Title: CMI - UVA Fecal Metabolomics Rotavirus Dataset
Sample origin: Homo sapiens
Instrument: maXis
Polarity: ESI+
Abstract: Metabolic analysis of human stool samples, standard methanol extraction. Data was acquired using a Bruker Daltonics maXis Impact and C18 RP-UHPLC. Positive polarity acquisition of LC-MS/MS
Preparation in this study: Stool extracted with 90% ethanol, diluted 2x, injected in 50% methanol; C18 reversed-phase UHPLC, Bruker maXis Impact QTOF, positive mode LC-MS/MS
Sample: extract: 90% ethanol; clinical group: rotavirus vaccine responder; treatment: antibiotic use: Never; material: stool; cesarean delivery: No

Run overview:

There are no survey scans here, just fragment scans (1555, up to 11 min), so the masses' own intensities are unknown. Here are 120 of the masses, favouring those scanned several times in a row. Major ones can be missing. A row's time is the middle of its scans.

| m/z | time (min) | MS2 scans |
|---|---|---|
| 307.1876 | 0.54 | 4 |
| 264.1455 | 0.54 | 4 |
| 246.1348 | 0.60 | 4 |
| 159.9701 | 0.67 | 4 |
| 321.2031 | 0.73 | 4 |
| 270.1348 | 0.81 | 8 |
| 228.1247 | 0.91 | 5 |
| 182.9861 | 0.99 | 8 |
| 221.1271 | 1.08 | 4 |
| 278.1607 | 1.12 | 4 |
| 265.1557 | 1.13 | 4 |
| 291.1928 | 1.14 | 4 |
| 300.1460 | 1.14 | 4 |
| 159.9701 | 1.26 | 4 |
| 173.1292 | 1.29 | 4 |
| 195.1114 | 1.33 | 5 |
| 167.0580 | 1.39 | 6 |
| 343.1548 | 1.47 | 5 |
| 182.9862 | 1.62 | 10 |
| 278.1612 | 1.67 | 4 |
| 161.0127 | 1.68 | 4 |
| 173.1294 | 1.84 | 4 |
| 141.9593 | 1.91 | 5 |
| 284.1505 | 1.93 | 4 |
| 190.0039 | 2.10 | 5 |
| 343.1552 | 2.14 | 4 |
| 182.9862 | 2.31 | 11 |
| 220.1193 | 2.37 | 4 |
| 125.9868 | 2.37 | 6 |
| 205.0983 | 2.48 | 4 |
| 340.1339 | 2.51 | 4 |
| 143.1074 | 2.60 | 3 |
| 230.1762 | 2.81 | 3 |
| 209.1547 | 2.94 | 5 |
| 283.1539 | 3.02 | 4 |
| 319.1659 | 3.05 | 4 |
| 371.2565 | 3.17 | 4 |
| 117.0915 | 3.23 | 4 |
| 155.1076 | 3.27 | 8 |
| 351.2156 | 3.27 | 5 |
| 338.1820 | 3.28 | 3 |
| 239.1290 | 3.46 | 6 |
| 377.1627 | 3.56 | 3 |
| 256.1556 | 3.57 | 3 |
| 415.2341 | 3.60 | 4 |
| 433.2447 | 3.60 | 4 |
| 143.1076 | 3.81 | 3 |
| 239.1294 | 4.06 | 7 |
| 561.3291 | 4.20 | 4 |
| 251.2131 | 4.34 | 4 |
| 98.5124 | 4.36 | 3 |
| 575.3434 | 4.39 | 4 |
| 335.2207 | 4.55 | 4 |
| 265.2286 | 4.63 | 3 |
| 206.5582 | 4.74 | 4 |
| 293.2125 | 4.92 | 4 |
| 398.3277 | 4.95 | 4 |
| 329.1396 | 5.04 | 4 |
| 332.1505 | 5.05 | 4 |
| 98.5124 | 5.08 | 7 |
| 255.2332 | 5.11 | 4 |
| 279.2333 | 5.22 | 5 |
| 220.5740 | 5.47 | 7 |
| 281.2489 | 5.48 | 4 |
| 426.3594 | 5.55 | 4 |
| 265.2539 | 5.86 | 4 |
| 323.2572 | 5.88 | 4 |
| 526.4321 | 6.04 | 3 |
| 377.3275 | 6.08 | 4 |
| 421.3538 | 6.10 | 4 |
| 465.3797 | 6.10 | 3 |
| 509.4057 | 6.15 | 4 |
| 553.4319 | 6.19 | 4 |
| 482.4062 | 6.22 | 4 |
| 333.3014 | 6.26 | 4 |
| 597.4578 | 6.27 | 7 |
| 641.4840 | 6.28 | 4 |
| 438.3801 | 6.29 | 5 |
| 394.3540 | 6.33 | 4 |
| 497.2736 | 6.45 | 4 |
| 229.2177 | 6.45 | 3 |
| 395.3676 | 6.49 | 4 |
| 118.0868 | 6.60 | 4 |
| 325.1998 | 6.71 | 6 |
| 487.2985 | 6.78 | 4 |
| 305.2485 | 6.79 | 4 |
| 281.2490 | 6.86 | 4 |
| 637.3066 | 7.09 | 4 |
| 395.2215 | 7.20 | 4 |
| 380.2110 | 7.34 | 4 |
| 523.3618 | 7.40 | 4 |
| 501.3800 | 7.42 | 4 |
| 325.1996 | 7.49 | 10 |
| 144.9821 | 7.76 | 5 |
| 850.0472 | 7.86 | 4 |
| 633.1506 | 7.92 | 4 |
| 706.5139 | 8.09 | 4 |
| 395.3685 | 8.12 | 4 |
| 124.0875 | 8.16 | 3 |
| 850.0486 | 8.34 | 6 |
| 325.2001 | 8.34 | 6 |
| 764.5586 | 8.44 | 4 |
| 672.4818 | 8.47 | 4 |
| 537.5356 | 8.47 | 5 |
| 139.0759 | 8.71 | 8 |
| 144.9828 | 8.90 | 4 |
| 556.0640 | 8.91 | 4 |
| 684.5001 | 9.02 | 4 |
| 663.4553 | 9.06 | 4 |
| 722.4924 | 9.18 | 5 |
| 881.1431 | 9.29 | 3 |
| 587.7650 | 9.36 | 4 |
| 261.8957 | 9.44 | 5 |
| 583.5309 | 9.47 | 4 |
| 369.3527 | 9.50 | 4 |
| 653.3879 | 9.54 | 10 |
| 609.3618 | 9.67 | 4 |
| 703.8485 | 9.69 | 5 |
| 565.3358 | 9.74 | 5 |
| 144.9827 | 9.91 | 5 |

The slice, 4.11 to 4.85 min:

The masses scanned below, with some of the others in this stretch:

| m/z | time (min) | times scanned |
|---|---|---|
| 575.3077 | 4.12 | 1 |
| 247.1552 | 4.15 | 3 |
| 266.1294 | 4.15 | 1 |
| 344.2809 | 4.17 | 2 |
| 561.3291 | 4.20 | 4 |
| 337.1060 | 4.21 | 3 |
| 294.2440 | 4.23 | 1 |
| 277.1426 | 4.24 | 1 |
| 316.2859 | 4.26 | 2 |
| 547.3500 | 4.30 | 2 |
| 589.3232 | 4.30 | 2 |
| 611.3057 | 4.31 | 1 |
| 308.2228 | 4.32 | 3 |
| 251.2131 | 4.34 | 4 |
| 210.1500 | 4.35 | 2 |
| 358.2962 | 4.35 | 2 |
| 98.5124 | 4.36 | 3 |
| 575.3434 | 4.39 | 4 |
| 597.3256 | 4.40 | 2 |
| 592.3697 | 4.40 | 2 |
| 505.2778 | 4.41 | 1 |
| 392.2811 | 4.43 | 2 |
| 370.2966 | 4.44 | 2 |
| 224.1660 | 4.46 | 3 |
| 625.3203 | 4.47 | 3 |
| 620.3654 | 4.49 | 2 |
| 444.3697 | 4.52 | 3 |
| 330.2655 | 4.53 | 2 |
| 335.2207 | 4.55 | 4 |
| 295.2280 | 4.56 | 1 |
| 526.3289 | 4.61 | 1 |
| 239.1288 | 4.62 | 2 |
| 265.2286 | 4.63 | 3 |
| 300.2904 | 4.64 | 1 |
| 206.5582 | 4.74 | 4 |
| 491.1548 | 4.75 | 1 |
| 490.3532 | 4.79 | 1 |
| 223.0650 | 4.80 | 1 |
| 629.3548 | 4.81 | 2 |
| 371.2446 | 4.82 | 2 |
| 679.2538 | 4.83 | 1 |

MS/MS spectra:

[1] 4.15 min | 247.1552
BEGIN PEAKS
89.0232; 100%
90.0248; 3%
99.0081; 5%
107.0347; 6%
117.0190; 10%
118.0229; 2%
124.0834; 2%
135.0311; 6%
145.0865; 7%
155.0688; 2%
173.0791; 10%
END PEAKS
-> Likely formula C12H22O5 ([M+H]+, ion C12H23O5+). This scan alone may not settle the call.
Possible structures for C12H22O5 [M+H]+ (probability): 0.18 butyl 2-(2-butoxy-2-oxoethoxy)acetate, CCCCOC(=O)COCC(=O)OCCCC | 0.09 dibutyl (s)-malate, CCCCOC(=O)CC(O)C(=O)OCCCC | 0.73 not listed
Assigned peaks: 89.0232 C3H5O3+ | 99.0081 C4H3O3+ | 107.0347 C3H7O4+ | 117.0190 C4H5O4+ | 145.0865 C7H13O3+

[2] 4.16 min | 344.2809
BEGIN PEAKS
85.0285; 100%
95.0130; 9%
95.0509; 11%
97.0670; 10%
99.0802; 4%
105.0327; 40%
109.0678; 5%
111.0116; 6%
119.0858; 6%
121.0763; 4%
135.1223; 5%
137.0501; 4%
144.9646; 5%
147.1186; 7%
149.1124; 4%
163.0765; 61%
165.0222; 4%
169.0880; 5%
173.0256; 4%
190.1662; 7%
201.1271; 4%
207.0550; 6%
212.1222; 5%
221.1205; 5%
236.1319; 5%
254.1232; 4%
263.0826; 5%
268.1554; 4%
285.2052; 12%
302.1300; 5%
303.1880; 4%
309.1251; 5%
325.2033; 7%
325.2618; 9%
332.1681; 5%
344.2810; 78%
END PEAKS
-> Ion formula probably C19H38NO4+. Class: Fatty Acyls.
Assigned peaks: 85.0285 C4H5O2+ | 95.0130 C5H3O2+ | 99.0802 C6H11O+ | 119.0858 C9H11+ | 163.0765 C10H11O2+ | 344.2810 C19H38NO4+ precursor

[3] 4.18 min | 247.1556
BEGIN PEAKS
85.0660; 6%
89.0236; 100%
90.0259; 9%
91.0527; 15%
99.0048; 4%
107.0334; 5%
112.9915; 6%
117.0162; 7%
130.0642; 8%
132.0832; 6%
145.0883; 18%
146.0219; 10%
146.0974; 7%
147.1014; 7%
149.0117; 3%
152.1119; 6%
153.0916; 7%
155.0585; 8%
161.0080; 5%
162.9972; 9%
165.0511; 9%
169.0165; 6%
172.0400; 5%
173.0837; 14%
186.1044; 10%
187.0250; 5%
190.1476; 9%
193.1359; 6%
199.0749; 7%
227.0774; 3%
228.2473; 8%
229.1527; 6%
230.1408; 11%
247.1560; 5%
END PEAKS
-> Likely formula C12H22O5 ([M+H]+, ion C12H23O5+). This scan alone may not settle the call.
Possible structures for C12H22O5 [M+H]+ (probability): 0.18 butyl 2-(2-butoxy-2-oxoethoxy)acetate, CCCCOC(=O)COCC(=O)OCCCC | 0.09 dibutyl (s)-malate, CCCCOC(=O)CC(O)C(=O)OCCCC | 0.73 not listed
Assigned peaks: 85.0660 C5H9O+ | 89.0236 C3H5O3+ | 107.0334 C3H7O4+ | 147.1014 C7H15O3+ | 153.0916 C9H13O2+ | 247.1560 C12H23O5+ precursor

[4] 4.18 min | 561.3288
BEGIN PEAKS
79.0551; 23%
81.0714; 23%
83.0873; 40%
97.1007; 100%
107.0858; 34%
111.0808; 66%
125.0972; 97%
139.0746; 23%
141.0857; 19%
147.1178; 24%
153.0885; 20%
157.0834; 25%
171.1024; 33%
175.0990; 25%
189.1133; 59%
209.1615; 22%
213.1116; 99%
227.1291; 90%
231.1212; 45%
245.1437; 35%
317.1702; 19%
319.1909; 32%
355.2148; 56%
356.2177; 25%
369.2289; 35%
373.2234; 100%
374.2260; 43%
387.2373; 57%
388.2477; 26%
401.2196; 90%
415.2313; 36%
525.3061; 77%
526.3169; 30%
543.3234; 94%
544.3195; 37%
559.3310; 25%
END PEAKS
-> Ion formula C28H49O11+; adduct and structure open. This scan alone may not settle the call.

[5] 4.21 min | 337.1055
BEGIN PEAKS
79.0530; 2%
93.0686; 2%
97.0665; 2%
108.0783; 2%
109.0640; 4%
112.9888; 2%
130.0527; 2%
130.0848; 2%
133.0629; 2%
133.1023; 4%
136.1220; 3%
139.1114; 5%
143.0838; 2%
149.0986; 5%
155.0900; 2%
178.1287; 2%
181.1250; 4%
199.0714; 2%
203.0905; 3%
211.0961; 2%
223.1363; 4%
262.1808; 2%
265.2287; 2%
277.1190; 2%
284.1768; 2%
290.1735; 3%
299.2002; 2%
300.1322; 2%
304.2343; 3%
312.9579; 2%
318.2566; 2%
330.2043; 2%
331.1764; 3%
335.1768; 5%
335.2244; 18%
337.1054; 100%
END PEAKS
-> Ion formula probably C18H18NaO5+. This scan alone may not settle the call.

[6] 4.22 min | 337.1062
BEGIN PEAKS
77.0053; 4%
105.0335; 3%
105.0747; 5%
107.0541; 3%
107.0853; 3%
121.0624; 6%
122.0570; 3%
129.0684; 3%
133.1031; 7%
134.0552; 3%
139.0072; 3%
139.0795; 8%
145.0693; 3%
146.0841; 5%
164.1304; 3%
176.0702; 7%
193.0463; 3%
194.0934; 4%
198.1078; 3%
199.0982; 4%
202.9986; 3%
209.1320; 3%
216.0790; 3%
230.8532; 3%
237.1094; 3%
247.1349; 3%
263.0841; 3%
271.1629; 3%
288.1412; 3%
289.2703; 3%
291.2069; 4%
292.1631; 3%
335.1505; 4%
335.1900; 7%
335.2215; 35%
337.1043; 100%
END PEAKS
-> Ion formula probably C18H18NaO5+.

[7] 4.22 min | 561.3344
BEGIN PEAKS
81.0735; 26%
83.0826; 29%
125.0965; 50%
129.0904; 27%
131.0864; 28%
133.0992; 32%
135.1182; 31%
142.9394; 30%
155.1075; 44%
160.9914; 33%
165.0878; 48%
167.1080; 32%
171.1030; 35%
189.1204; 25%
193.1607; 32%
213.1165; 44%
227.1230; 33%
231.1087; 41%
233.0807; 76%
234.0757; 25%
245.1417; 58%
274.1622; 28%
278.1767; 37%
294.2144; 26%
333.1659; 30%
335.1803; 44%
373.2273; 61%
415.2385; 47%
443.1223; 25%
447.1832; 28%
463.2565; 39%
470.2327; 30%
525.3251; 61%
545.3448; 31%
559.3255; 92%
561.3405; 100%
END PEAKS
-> Low-mass fragments fit 155.1075 C9H15O2+, 131.0864 C10H11+, 125.0965 C8H13O+.

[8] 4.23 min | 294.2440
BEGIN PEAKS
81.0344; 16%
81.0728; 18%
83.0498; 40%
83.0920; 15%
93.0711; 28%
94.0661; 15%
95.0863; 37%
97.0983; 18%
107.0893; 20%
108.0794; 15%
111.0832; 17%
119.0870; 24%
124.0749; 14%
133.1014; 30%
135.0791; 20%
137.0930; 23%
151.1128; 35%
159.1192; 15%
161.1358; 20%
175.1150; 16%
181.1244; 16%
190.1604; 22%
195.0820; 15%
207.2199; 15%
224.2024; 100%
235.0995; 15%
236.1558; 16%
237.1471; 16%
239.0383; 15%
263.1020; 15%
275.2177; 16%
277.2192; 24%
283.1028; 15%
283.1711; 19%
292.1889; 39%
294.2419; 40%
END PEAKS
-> Ion formula C18H32NO2+; adduct and structure open.

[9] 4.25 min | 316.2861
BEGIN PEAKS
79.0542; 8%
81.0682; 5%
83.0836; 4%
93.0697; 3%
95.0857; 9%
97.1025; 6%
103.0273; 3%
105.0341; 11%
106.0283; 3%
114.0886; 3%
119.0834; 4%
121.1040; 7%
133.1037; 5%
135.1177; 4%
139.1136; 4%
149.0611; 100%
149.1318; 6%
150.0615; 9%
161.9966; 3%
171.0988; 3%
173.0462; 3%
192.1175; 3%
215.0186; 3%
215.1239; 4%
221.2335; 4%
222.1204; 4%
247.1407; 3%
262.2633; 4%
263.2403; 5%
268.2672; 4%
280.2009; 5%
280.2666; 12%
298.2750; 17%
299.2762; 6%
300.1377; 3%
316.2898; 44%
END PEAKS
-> Ion formula C18H38NO3+; adduct and structure open.

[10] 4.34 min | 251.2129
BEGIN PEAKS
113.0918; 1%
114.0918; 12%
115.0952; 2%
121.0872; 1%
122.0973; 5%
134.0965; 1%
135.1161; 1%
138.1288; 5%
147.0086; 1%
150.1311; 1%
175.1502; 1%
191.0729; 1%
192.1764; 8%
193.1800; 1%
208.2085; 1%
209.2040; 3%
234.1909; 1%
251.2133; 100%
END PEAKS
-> Likely formula C15H26N2O ([M+H]+, ion C15H27N2O+). This scan alone may not settle the call.
Possible structures for C15H26N2O [M+H]+ (probability): 0.06 7,15-diazatetracyclo[7.7.1.02,7.010,15]heptadecan-4-ol, OC1CCN2CC3CC(CN4CCCCC34)C2C1 | 0.05 spartein-5-ol, OC1CCCN2CC3CC(CN4CCCCC34)C12 | 0.89 not listed
Assigned peaks: 114.0918 C6H12NO+ | 122.0973 C8H12N+ | 134.0965 C9H12N+ | 138.1288 C9H16N+ | 192.1764 C13H22N+ | 251.2133 C15H27N2O+ precursor

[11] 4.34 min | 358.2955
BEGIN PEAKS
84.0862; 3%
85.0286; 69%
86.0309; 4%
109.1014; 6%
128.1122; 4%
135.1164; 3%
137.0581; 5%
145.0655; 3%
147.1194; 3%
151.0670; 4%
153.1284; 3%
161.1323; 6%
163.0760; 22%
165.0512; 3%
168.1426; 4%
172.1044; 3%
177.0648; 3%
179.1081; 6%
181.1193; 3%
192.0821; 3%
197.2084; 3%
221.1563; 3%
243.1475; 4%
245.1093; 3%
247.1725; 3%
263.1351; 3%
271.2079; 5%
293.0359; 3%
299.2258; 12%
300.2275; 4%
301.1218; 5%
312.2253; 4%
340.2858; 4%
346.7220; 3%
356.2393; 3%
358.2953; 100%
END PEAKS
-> Ion formula C20H40NO4+; adduct and structure open. Class: Fatty Acyls. This scan alone may not settle the call.
Assigned peaks: 85.0286 C4H5O2+ | 109.1014 C8H13+ | 135.1164 C10H15+ | 145.0655 C10H9O+ | 153.1284 C10H17O+ | 161.1323 C12H17+ | 163.0760 C10H11O2+ | 179.1081 C11H15O2+ | 340.2858 C20H38NO3+ | 358.2953 C20H40NO4+ precursor

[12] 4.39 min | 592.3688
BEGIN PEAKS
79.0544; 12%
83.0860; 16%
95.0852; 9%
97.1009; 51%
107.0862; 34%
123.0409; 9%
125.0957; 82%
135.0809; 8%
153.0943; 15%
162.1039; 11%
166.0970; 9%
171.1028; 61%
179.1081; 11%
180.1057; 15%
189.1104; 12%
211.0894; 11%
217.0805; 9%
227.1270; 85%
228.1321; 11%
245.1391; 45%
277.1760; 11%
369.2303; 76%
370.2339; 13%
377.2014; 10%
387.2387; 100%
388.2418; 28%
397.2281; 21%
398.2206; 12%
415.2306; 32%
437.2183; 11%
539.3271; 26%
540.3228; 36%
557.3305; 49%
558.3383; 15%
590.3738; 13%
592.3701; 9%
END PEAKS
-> Ion formula C29H54NO11+; adduct and structure open. This scan alone may not settle the call.

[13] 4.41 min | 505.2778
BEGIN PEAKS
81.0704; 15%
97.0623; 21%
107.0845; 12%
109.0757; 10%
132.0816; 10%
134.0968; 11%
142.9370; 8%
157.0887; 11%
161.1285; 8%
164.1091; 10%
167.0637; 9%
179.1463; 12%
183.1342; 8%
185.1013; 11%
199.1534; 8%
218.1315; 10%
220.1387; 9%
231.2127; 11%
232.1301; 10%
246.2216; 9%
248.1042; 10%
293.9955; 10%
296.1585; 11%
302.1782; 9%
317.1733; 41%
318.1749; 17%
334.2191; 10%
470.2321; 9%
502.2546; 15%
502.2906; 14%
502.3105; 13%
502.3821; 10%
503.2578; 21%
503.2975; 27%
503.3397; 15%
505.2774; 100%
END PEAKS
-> Low-mass fragments fit 134.0968 C9H12N+, 132.0816 C9H10N+, 81.0704 C6H9+.

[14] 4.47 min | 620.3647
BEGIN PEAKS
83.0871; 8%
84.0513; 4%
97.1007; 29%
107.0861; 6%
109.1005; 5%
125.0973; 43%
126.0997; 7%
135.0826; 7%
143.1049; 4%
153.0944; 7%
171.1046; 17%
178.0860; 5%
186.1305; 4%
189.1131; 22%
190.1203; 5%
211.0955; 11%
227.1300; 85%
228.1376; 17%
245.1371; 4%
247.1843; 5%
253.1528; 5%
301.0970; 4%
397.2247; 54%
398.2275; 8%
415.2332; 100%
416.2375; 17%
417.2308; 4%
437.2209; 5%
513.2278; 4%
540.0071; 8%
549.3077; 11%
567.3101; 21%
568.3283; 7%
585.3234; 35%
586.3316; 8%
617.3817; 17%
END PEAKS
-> Ion formula probably C30H54NO12+. This scan alone may not settle the call.
Assigned peaks: 97.1007 C7H13+ | 107.0861 C8H11+ | 125.0973 C8H13O+ | 171.1046 C12H13N+• | 178.0860 C10H12NO2+ | 189.1131 C9H17O4+ | 397.2247 C21H33O7+ | 415.2332 C21H35O8+ | 549.3077 C30H45O9+

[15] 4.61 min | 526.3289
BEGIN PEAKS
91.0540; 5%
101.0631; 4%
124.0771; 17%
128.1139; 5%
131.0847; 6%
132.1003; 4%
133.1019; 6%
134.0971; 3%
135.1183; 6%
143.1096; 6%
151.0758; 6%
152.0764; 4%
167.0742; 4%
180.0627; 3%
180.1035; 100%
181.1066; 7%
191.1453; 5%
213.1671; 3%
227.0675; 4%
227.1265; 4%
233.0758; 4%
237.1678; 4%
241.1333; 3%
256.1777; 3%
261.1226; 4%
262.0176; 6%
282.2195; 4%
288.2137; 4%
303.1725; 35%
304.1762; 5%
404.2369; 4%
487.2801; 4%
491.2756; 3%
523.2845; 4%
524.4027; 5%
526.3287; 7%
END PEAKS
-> Low-mass fragments fit 133.1019 C10H13+, 91.0540 C7H7+.

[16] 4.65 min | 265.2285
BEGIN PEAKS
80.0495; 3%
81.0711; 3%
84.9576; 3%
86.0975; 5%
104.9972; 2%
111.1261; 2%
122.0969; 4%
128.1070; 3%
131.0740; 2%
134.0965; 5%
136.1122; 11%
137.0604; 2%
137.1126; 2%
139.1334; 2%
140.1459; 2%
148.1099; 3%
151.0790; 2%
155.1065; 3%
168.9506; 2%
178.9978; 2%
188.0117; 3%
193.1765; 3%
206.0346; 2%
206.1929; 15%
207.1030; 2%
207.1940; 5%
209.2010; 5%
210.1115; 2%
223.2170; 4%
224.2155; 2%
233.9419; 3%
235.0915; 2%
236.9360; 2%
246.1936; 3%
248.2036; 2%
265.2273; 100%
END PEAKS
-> Precursor loses C2H2O to 223.2170. Low-mass fragments fit 136.1122 C9H14N+, 134.0965 C9H12N+, 122.0969 C8H12N+, 80.0495 C5H6N+.

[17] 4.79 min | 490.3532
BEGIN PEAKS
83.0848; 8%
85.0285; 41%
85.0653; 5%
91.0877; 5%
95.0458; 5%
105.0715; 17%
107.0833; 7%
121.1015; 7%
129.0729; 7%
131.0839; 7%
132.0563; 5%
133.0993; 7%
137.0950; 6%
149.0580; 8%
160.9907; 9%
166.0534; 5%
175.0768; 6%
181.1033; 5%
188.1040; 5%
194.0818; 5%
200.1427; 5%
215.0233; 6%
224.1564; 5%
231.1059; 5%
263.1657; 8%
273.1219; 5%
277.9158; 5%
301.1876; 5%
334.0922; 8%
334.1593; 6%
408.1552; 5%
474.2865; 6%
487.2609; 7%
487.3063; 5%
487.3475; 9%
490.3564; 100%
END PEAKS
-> Ion formula probably C29H48NO5+. This scan alone may not settle the call.

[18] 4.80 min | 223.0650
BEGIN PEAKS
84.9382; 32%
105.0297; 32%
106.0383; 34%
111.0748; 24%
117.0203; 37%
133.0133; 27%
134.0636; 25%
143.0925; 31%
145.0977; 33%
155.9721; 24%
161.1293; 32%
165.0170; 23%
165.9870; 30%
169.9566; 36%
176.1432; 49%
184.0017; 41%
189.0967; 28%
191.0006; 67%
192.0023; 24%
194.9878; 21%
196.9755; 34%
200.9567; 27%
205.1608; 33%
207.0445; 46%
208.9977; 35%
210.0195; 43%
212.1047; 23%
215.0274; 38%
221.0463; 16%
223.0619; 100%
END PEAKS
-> Unassigned.

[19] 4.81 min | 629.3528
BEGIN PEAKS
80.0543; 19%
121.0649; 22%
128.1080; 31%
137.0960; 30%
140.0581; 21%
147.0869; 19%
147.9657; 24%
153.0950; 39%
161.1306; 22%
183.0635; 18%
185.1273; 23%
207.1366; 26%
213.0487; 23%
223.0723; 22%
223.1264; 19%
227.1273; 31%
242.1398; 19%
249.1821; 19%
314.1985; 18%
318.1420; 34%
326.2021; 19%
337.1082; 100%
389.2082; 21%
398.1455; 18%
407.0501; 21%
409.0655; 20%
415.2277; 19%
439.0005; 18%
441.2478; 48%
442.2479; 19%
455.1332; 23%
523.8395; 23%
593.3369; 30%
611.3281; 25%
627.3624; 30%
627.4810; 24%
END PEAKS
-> Low-mass fragments fit 128.1080 C7H14NO+, 121.0649 C8H9O+.

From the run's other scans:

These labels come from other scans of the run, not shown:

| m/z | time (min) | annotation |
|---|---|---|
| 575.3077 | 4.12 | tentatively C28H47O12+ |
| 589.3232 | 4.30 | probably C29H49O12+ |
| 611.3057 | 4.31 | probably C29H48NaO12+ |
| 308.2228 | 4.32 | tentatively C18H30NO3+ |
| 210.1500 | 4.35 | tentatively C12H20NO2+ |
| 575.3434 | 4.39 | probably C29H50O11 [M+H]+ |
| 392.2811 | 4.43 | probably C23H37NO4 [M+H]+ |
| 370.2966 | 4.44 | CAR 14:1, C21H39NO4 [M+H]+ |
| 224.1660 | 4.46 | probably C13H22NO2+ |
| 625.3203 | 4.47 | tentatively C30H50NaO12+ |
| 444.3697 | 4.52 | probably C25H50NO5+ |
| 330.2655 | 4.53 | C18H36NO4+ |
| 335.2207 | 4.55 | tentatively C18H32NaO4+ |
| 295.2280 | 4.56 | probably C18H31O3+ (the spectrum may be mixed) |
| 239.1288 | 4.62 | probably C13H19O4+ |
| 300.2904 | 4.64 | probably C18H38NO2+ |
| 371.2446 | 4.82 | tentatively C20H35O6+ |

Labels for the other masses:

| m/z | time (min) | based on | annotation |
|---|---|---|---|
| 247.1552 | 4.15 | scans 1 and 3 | probably C12H22O5 [M+H]+ |
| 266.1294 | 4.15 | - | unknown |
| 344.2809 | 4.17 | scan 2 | tentatively C19H38NO4+ |
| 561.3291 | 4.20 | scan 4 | probably C28H49O11+ |
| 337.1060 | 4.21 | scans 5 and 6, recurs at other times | tentatively C18H18NaO5+ (perhaps background, or a peak's tail) |
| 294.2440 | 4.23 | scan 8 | probably C18H32NO2+ |
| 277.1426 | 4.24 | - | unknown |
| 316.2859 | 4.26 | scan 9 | probably C18H38NO3+ |
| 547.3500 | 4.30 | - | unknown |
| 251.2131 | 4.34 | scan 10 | probably C15H26N2O [M+H]+ |
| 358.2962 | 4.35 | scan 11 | probably C20H40NO4+ |
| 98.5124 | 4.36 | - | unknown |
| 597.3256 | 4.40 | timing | probably [M+Na]+ of the molecule that gives 575.3434 (C29H50O11) |
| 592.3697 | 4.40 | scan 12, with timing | probably [M+NH4]+ of the molecule that gives 575.3434 (C29H50O11) |
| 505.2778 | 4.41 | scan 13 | unknown |
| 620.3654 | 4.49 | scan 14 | tentatively C30H54NO12+ |
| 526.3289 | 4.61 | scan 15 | unknown |
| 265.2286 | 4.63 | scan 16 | unknown |
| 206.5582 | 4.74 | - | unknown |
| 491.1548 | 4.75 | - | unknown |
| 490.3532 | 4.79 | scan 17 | tentatively C29H48NO5+ |
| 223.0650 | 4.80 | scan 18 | unknown |
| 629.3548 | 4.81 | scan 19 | unknown |
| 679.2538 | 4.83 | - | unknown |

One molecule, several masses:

- At 4.39 min, 3 masses probably come from one molecule, C29H50O11: 575.3434 [M+H]+, 597.3256 [M+Na]+ and 592.3697 [M+NH4]+.